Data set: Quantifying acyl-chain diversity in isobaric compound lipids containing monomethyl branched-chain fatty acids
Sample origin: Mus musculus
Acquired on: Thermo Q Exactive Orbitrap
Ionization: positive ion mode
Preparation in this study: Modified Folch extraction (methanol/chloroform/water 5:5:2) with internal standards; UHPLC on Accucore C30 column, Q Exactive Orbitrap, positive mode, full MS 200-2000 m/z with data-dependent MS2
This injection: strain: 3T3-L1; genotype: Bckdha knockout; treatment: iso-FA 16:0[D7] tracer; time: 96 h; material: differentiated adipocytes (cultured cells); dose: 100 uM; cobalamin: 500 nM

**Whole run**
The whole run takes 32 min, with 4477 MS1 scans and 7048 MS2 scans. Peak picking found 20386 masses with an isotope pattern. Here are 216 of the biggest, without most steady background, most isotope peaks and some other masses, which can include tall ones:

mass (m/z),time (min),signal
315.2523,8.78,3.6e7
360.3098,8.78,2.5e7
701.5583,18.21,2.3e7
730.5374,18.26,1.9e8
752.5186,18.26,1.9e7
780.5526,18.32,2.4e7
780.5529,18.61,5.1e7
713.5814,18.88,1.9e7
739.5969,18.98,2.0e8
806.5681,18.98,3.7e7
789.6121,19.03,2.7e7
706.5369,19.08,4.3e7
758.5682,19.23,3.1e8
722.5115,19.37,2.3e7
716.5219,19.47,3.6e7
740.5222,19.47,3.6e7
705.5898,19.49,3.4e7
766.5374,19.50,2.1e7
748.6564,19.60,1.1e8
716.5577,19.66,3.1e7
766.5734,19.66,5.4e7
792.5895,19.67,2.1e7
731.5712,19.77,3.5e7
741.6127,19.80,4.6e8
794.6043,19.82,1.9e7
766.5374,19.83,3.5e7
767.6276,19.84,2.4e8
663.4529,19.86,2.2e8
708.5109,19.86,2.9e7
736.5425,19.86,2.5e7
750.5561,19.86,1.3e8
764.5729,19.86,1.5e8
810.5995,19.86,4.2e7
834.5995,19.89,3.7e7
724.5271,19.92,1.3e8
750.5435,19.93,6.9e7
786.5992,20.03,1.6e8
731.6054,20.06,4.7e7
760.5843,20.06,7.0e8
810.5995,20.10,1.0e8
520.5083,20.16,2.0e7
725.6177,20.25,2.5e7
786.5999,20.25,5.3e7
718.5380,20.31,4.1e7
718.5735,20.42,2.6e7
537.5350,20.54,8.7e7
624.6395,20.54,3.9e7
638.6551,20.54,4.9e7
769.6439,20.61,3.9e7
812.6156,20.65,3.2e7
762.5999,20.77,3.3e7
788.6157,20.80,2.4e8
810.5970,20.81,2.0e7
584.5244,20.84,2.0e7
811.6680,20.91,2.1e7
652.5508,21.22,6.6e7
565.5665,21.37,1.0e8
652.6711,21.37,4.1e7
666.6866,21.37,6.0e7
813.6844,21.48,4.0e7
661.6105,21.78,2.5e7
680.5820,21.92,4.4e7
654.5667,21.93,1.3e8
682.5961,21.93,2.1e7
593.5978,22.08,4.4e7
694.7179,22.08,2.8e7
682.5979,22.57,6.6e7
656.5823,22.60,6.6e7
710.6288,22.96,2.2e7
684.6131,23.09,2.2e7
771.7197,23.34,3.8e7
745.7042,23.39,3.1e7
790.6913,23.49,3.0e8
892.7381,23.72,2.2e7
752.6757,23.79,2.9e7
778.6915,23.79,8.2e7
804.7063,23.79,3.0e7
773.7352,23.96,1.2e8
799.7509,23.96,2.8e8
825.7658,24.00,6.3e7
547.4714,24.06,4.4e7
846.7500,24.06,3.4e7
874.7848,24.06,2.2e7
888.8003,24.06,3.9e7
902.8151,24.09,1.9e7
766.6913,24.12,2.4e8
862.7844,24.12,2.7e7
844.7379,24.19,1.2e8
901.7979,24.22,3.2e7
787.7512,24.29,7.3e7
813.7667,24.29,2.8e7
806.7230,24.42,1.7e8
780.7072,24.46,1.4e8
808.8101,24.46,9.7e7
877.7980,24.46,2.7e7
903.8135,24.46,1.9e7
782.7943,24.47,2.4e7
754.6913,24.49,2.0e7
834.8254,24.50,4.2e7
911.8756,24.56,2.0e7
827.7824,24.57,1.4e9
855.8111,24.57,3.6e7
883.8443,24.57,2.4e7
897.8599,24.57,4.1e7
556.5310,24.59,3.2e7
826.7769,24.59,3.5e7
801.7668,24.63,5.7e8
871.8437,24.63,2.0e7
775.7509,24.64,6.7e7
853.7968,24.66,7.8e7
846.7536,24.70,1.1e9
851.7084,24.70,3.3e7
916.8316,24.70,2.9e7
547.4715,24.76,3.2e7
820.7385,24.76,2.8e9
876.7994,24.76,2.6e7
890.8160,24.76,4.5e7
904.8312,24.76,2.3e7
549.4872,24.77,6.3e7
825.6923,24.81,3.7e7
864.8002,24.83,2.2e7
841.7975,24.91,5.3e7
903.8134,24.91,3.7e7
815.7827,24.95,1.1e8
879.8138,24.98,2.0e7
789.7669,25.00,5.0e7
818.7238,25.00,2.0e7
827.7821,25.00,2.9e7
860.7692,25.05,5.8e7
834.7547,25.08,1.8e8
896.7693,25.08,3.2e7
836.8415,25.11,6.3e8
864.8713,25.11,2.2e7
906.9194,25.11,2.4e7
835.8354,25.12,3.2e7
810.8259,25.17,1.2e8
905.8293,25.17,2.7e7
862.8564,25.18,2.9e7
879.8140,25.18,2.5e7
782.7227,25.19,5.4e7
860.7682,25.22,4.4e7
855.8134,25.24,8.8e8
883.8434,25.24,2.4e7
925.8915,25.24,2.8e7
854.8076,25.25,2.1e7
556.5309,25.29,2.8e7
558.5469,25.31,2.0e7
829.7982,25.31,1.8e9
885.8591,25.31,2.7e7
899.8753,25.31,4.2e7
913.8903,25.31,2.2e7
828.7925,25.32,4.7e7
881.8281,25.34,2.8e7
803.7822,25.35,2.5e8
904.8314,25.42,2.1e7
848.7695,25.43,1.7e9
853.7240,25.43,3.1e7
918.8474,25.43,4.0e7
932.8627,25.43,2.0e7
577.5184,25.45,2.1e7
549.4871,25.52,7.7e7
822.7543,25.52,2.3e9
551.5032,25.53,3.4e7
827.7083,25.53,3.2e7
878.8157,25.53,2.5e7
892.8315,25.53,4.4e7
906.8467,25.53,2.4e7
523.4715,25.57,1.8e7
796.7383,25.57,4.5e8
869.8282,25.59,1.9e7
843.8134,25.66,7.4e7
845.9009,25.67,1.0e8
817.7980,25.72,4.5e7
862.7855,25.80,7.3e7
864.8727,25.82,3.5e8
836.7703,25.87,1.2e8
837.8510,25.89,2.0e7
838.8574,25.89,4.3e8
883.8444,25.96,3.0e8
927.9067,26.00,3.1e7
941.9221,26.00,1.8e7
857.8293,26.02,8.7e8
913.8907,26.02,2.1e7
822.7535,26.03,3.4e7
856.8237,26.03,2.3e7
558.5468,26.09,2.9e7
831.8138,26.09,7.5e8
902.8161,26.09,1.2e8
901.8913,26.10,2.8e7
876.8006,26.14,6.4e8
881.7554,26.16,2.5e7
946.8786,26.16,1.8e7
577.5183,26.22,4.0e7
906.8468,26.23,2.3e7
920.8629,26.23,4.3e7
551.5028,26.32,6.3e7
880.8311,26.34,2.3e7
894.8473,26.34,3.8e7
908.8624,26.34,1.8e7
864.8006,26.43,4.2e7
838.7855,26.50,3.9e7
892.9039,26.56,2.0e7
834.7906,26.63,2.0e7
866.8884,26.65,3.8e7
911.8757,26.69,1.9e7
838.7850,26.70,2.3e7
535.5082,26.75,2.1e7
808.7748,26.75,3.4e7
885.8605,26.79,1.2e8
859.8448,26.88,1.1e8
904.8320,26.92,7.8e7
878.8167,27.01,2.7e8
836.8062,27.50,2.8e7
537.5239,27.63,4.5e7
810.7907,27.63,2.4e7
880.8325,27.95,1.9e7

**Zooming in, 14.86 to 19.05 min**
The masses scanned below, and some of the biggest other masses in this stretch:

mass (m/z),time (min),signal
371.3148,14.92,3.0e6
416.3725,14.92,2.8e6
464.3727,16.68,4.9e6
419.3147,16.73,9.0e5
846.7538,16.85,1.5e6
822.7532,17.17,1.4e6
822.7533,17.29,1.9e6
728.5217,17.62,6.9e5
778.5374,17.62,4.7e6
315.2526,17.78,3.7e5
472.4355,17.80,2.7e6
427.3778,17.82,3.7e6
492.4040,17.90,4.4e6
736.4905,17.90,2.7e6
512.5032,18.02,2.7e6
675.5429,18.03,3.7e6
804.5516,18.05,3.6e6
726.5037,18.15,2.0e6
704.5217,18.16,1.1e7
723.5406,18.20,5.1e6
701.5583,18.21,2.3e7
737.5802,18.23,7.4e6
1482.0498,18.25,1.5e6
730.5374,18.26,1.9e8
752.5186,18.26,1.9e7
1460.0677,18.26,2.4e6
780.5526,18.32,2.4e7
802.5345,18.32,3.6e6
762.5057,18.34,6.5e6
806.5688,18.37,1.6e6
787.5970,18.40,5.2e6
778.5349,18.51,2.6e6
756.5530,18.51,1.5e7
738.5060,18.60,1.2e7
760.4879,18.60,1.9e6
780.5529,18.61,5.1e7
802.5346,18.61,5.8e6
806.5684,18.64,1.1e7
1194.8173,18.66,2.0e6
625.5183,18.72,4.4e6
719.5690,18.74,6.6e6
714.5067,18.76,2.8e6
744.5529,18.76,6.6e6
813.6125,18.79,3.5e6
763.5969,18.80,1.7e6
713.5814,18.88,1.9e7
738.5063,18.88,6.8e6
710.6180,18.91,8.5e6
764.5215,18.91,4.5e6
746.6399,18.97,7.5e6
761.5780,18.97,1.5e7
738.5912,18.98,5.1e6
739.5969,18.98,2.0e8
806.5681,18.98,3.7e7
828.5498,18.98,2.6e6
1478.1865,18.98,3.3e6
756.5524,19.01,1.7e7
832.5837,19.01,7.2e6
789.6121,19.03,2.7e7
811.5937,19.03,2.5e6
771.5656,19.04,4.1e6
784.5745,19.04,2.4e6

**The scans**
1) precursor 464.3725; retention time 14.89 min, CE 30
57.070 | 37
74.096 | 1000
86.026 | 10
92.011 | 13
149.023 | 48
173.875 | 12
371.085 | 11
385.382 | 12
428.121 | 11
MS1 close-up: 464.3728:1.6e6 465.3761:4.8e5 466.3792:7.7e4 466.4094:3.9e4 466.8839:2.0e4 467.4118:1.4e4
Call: Tentative composition C28H50NO4+. (p = 0.78).
Assigned peaks:
- 149.023 C8H5O3+
- 74.096 C4H12N+

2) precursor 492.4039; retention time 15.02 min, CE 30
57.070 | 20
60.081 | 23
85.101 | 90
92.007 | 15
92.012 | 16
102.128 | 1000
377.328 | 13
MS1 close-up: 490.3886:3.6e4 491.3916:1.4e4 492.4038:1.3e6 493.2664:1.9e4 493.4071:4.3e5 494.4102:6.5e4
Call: Tentative composition C30H54NO4+. (p = 0.81).
Assigned peaks:
- 85.101 C6H13+

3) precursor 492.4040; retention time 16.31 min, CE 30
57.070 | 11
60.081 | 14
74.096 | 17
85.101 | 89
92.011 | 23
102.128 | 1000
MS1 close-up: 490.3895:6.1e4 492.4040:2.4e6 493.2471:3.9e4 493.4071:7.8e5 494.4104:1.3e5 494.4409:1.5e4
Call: Tentative composition C30H54NO4+. (p = 0.81).
Assigned peaks:
- 85.101 C6H13+

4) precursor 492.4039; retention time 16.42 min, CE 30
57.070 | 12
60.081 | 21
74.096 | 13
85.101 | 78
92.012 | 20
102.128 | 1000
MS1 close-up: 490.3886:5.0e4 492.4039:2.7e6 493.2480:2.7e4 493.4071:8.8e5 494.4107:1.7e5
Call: Tentative composition C30H54NO4+. (p = 0.81).
Assigned peaks:
- 85.101 C6H13+

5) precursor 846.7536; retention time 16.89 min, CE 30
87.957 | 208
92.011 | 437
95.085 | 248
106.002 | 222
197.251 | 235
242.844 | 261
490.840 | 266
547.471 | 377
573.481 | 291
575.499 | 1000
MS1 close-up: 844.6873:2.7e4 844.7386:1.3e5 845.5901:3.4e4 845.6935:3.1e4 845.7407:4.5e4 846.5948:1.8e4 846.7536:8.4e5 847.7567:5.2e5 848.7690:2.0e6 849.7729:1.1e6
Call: [M+NH4]+ of TG 50:3, C53H96O6 (rule-based lipid annotation). Sum composition; the individual chains are not resolved.
Assigned peaks:
- 547.471 C35H63O4+
- 95.085 C7H11+

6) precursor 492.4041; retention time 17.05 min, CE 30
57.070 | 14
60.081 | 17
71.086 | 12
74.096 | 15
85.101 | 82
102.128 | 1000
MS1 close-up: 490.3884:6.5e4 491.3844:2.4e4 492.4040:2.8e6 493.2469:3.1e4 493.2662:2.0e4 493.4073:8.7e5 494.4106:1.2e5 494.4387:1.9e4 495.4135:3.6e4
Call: Tentative composition C30H54NO4+. (p = 0.81).
Assigned peaks:
- 85.101 C6H13+

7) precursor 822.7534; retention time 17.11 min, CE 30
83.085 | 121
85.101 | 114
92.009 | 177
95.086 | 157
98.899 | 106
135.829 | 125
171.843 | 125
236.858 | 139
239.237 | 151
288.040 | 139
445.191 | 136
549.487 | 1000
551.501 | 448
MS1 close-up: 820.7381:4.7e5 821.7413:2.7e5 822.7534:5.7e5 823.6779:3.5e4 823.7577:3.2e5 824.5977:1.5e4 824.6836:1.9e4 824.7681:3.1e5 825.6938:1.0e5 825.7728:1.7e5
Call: Lipid: TG 48:1 (C51H96O6, [M+NH4]+). Only the total of carbons and double bonds is known.
Assigned peaks:
- 551.501 C35H67O4+
- 549.487 C35H65O4+
- 239.237 C16H31O+
- 95.086 C7H11+
- 85.101 C6H13+
- 83.085 C6H11+

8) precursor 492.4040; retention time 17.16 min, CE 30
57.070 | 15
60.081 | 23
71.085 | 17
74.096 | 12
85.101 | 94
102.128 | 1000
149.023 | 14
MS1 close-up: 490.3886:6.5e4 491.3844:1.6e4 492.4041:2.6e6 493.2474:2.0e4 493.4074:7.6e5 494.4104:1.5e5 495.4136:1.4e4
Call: Tentative composition C30H54NO4+. (p = 0.81).
Assigned peaks:
- 85.101 C6H13+

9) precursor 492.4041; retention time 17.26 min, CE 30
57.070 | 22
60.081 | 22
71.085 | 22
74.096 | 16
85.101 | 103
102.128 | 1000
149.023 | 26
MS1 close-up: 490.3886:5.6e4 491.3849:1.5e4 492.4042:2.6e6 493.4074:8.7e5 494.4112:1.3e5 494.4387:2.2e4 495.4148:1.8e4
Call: Tentative composition C30H54NO4+. (p = 0.81).
Assigned peaks:
- 85.101 C6H13+

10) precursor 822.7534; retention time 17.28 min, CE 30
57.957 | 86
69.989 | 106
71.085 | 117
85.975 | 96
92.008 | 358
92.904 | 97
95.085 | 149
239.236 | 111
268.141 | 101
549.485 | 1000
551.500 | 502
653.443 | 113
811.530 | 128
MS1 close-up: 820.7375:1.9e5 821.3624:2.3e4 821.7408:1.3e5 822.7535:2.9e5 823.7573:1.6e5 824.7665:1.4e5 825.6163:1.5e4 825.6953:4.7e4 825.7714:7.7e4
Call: triacylglycerol; TG 48:1; C51H96O6; [M+NH4]+. Only the total of carbons and double bonds is known.
Assigned peaks:
- 551.500 C35H67O4+
- 549.485 C35H65O4+
- 239.236 C16H31O+
- 95.085 C7H11+
- 71.085 C5H11+

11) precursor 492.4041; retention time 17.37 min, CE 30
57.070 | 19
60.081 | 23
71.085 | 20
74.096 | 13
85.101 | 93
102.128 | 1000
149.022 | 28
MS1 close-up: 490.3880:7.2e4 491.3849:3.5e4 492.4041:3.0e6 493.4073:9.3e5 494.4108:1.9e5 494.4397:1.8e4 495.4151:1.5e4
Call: Tentative composition C30H54NO4+. (p = 0.81).
Assigned peaks:
- 85.101 C6H13+

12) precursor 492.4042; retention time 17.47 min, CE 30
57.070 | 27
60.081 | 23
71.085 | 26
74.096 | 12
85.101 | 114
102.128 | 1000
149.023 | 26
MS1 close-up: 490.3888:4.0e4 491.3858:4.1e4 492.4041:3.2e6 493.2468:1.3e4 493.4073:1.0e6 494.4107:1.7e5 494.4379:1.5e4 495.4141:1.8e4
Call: Tentative composition C30H54NO4+. (p = 0.81).
Assigned peaks:
- 85.101 C6H13+

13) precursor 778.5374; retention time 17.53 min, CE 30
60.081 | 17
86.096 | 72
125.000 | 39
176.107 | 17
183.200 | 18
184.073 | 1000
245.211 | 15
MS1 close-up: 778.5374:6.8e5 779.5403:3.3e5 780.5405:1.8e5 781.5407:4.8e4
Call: Lipid: PC 36:6 (C44H76NO8P, [M+H]+). Sum composition; the individual chains are not resolved.
Assigned peaks:
- 184.073 C5H15NO4P+
- 86.096 C5H12N+

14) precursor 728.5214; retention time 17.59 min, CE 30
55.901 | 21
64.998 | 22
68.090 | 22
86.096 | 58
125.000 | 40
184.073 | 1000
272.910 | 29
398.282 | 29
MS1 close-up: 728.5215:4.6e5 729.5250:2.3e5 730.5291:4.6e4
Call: phosphatidylcholine; PC 32:3; C40H74NO8P; [M+H]+.
Assigned peaks:
- 184.073 C5H15NO4P+
- 86.096 C5H12N+

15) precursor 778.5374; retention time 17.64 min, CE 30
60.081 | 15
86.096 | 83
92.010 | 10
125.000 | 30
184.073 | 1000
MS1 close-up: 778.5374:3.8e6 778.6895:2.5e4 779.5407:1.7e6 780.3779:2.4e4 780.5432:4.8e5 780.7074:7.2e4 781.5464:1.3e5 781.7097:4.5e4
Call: Fragments are those of a phosphatidylcholine. Mass fits PC 36:6, C44H76NO8P, as [M+H]+. Sum composition; the individual chains are not resolved.
Assigned peaks:
- 184.073 C5H15NO4P+
- 86.096 C5H12N+

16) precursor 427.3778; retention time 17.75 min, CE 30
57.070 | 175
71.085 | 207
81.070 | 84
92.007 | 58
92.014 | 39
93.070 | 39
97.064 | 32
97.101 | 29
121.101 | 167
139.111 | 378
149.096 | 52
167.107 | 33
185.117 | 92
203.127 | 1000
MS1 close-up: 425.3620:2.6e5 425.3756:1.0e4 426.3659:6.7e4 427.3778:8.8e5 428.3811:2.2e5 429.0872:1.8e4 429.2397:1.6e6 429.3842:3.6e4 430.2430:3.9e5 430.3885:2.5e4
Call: Ion C26H51O4+, likely [M+H]+ of C26H50O4; structure open. (p = 0.96).
Structure candidates for C26H50O4 [M+H]+, most likely first:
- bis (2ethylhexyl) sebacate, CCCCC(CC)COC(=O)CCCCCCCCC(=O)OCC(CC)CCCC (0.11)
- Dioctyl sebacate, CCCCCCCCOC(=O)CCCCCCCCC(=O)OCCCCCCCC (0.08)
- something else (0.81)
Assigned peaks:
- 203.127 C10H19O4+
- 185.117 C10H17O3+
- 149.096 C10H13O+
- 139.111 C9H15O+
- 121.101 C9H13+
- 81.070 C6H9+
- 71.085 C5H11+
- 57.070 C4H9+

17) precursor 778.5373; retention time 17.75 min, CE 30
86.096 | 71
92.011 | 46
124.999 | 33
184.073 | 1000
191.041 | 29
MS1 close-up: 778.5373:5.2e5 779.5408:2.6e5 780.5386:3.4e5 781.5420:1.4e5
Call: PC 36:6, C44H76NO8P, [M+H]+; phosphatidylcholine by its class-specific fragments.
Assigned peaks:
- 184.073 C5H15NO4P+
- 86.096 C5H12N+

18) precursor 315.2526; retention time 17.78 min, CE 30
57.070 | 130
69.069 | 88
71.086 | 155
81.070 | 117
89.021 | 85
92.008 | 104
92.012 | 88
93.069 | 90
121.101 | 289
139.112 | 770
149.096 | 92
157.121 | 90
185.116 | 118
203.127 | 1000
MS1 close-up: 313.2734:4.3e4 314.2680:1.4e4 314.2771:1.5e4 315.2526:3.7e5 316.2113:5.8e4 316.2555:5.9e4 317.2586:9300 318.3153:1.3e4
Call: Formula C18H34O4, ion [M+H]+. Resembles Dibutyl sebacate (O=C(CCCCCCCCC(=O)OCCCC)OCCCC) but not peak for peak; possibly an isomer.
Assigned peaks:
- 203.127 C10H19O4+
- 185.116 C10H17O3+
- 157.121 C9H17O2+
- 149.096 C10H13O+
- 139.112 C9H15O+
- 121.101 C9H13+
- 93.069 C7H9+
- 81.070 C6H9+
- 69.069 C5H9+

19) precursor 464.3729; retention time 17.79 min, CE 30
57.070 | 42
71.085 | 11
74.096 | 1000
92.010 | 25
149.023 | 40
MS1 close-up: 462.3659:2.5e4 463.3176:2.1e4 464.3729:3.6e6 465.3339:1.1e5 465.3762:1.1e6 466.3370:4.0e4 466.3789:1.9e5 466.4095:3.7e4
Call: Tentative composition C28H50NO4+. (p = 0.78).
Assigned peaks:
- 74.096 C4H12N+
- 57.070 C4H9+

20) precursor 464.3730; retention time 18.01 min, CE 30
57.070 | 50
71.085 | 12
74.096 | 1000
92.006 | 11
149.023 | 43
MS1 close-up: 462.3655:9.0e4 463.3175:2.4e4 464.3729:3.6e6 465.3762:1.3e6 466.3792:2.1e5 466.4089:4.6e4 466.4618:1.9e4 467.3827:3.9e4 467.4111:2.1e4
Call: Tentative composition C28H50NO4+. (p = 0.78).
Assigned peaks:
- 149.023 C8H5O3+
- 74.096 C4H12N+
- 57.070 C4H9+

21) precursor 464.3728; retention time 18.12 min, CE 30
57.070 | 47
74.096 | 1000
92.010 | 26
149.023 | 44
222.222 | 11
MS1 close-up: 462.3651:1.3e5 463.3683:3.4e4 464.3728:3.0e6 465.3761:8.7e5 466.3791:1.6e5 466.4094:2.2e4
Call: Tentative composition C28H50NO4+. (p = 0.78).
Assigned peaks:
- 149.023 C8H5O3+
- 74.096 C4H12N+
- 57.070 C4H9+

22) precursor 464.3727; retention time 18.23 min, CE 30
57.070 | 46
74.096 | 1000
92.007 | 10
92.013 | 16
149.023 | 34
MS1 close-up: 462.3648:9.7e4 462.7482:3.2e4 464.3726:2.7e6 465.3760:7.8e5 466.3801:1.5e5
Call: Tentative composition C28H50NO4+. (p = 0.78).
Assigned peaks:
- 74.096 C4H12N+
- 57.070 C4H9+

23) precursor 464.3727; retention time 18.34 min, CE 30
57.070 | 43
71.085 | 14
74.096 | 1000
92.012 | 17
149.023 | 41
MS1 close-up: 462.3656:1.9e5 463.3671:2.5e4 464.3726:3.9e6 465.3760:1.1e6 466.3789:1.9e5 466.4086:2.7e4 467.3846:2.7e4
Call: Tentative composition C28H50NO4+. (p = 0.78).
Assigned peaks:
- 149.023 C8H5O3+
- 74.096 C4H12N+
- 57.070 C4H9+

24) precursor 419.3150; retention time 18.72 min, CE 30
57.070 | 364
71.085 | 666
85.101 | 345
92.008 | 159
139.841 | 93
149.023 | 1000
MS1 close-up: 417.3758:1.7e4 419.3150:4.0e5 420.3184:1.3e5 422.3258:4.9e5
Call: Ion C26H43O4+, likely [M+H]+ of C26H42O4; structure open. (p = 0.98). Likely class: Benzene and substituted derivatives.
Assigned peaks:
- 149.023 C8H5O3+
- 85.101 C6H13+
- 71.085 C5H11+
- 57.070 C4H9+

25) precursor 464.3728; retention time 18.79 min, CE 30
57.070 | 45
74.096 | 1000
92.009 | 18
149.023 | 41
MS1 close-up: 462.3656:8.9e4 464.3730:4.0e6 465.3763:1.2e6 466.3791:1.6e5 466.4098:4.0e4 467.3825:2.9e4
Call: Tentative composition C28H50NO4+. (p = 0.78).
Assigned peaks:
- 149.023 C8H5O3+
- 74.096 C4H12N+
- 57.070 C4H9+

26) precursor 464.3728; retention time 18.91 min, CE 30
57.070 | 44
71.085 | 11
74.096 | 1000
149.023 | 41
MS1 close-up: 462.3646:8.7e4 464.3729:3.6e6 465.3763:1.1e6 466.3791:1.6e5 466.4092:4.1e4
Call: Tentative composition C28H50NO4+. (p = 0.78).
Assigned peaks:
- 149.023 C8H5O3+
- 74.096 C4H12N+
- 57.070 C4H9+

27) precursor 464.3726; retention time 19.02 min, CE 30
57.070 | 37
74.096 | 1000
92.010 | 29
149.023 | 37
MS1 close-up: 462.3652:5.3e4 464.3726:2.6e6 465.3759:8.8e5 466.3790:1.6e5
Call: Tentative composition C28H50NO4+. (p = 0.78).
Assigned peaks:
- 74.096 C4H12N+

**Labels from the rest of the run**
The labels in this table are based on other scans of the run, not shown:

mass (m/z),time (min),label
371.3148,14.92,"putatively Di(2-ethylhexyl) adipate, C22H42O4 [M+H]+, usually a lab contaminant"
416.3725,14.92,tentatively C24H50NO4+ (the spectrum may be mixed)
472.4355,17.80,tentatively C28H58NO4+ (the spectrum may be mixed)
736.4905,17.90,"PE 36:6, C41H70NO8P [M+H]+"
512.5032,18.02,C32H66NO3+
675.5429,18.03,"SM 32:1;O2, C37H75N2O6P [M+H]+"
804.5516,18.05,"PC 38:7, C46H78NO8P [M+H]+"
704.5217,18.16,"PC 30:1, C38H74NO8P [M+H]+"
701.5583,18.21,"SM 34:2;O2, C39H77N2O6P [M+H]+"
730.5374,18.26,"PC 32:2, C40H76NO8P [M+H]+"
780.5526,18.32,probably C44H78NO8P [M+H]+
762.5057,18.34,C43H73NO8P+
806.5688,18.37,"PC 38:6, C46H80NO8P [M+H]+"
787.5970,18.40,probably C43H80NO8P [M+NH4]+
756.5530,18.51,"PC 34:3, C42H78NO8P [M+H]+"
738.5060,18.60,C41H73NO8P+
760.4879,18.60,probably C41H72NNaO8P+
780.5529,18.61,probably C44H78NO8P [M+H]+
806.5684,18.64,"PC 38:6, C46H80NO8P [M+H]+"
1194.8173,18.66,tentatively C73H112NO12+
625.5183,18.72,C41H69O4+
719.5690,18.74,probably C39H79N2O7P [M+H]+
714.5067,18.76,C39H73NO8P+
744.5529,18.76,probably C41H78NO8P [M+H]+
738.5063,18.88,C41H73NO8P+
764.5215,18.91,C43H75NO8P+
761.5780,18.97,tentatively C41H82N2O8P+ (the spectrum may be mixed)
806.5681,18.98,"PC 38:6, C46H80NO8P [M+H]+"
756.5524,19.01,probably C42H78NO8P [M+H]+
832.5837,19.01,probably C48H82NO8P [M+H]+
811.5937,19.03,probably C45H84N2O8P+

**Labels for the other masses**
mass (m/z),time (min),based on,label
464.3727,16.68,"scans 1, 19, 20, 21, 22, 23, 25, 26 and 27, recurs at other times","tentatively C28H50NO4+ (perhaps background, or a peak's tail)"
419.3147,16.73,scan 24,probably C26H42O4 [M+H]+
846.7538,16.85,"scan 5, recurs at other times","TG 50:3, C53H96O6 [M+NH4]+ (perhaps background, or a peak's tail)"
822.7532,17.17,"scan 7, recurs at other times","TG 48:1, C51H96O6 [M+NH4]+ (perhaps background, or a peak's tail)"
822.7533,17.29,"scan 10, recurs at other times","TG 48:1, C51H96O6 [M+NH4]+ (perhaps background, or a peak's tail)"
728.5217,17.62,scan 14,"PC 32:3, C40H74NO8P [M+H]+"
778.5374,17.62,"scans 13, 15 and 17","PC 36:6, C44H76NO8P [M+H]+"
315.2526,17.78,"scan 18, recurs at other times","tentatively Dibutyl sebacate or an isomer, C18H34O4 [M+H]+, usually a lab contaminant (perhaps background, or a peak's tail)"
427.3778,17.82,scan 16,probably C26H50O4 [M+H]+
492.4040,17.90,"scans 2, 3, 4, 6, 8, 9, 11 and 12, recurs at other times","tentatively C30H54NO4+ (perhaps background, or a peak's tail)"
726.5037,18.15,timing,probably [M+Na]+ of the molecule that gives 704.5217 (PC 30:1)
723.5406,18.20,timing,probably [M+Na]+ of the molecule that gives 701.5583 (SM 34:2;O2)
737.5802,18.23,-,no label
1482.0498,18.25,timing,probably [2M+Na]+ of the molecule that gives 730.5374 (PC 32:2)
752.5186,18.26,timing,probably [M+Na]+ of the molecule that gives 730.5374 (PC 32:2)
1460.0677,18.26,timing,probably [2M+H]+ of the molecule that gives 730.5374 (PC 32:2)
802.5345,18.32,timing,probably [M+Na]+ of the molecule that gives 780.5526 (C44H78NO8P)
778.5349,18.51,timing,probably [M+Na]+ of the molecule that gives 756.5530 (PC 34:3)
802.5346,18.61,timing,probably [M+Na]+ of the molecule that gives 780.5529 (C44H78NO8P)
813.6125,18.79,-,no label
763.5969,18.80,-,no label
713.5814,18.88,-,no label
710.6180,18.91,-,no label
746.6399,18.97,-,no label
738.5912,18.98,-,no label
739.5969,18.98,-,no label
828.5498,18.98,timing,probably [M+Na]+ of the molecule that gives 806.5681 (PC 38:6)
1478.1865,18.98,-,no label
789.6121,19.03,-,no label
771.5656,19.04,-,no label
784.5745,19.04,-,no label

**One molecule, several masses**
- At 18.16 min, 2 masses probably come from one molecule, PC 30:1 (C38H74NO8P): 704.5217 [M+H]+ and 726.5037 [M+Na]+.
- At 18.21 min, 2 masses probably come from one molecule, SM 34:2;O2 (C39H77N2O6P): 701.5583 [M+H]+ and 723.5406 [M+Na]+.
- At 18.26 min, 4 masses probably come from one molecule, PC 32:2 (C40H76NO8P): 730.5374 [M+H]+, 752.5186 [M+Na]+, 1460.0677 [2M+H]+ and 1482.0498 [2M+Na]+.
- At 18.32 min, 2 masses probably come from one molecule, C44H78NO8P: 780.5526 [M+H]+ and 802.5345 [M+Na]+.
- At 18.51 min, 2 masses probably come from one molecule, PC 34:3 (C42H78NO8P): 756.5530 [M+H]+ and 778.5349 [M+Na]+.
- At 18.61 min, 2 masses probably come from one molecule, C44H78NO8P: 780.5529 [M+H]+ and 802.5346 [M+Na]+.
- At 18.98 min, 2 masses probably come from one molecule, PC 38:6 (C46H80NO8P): 806.5681 [M+H]+ and 828.5498 [M+Na]+.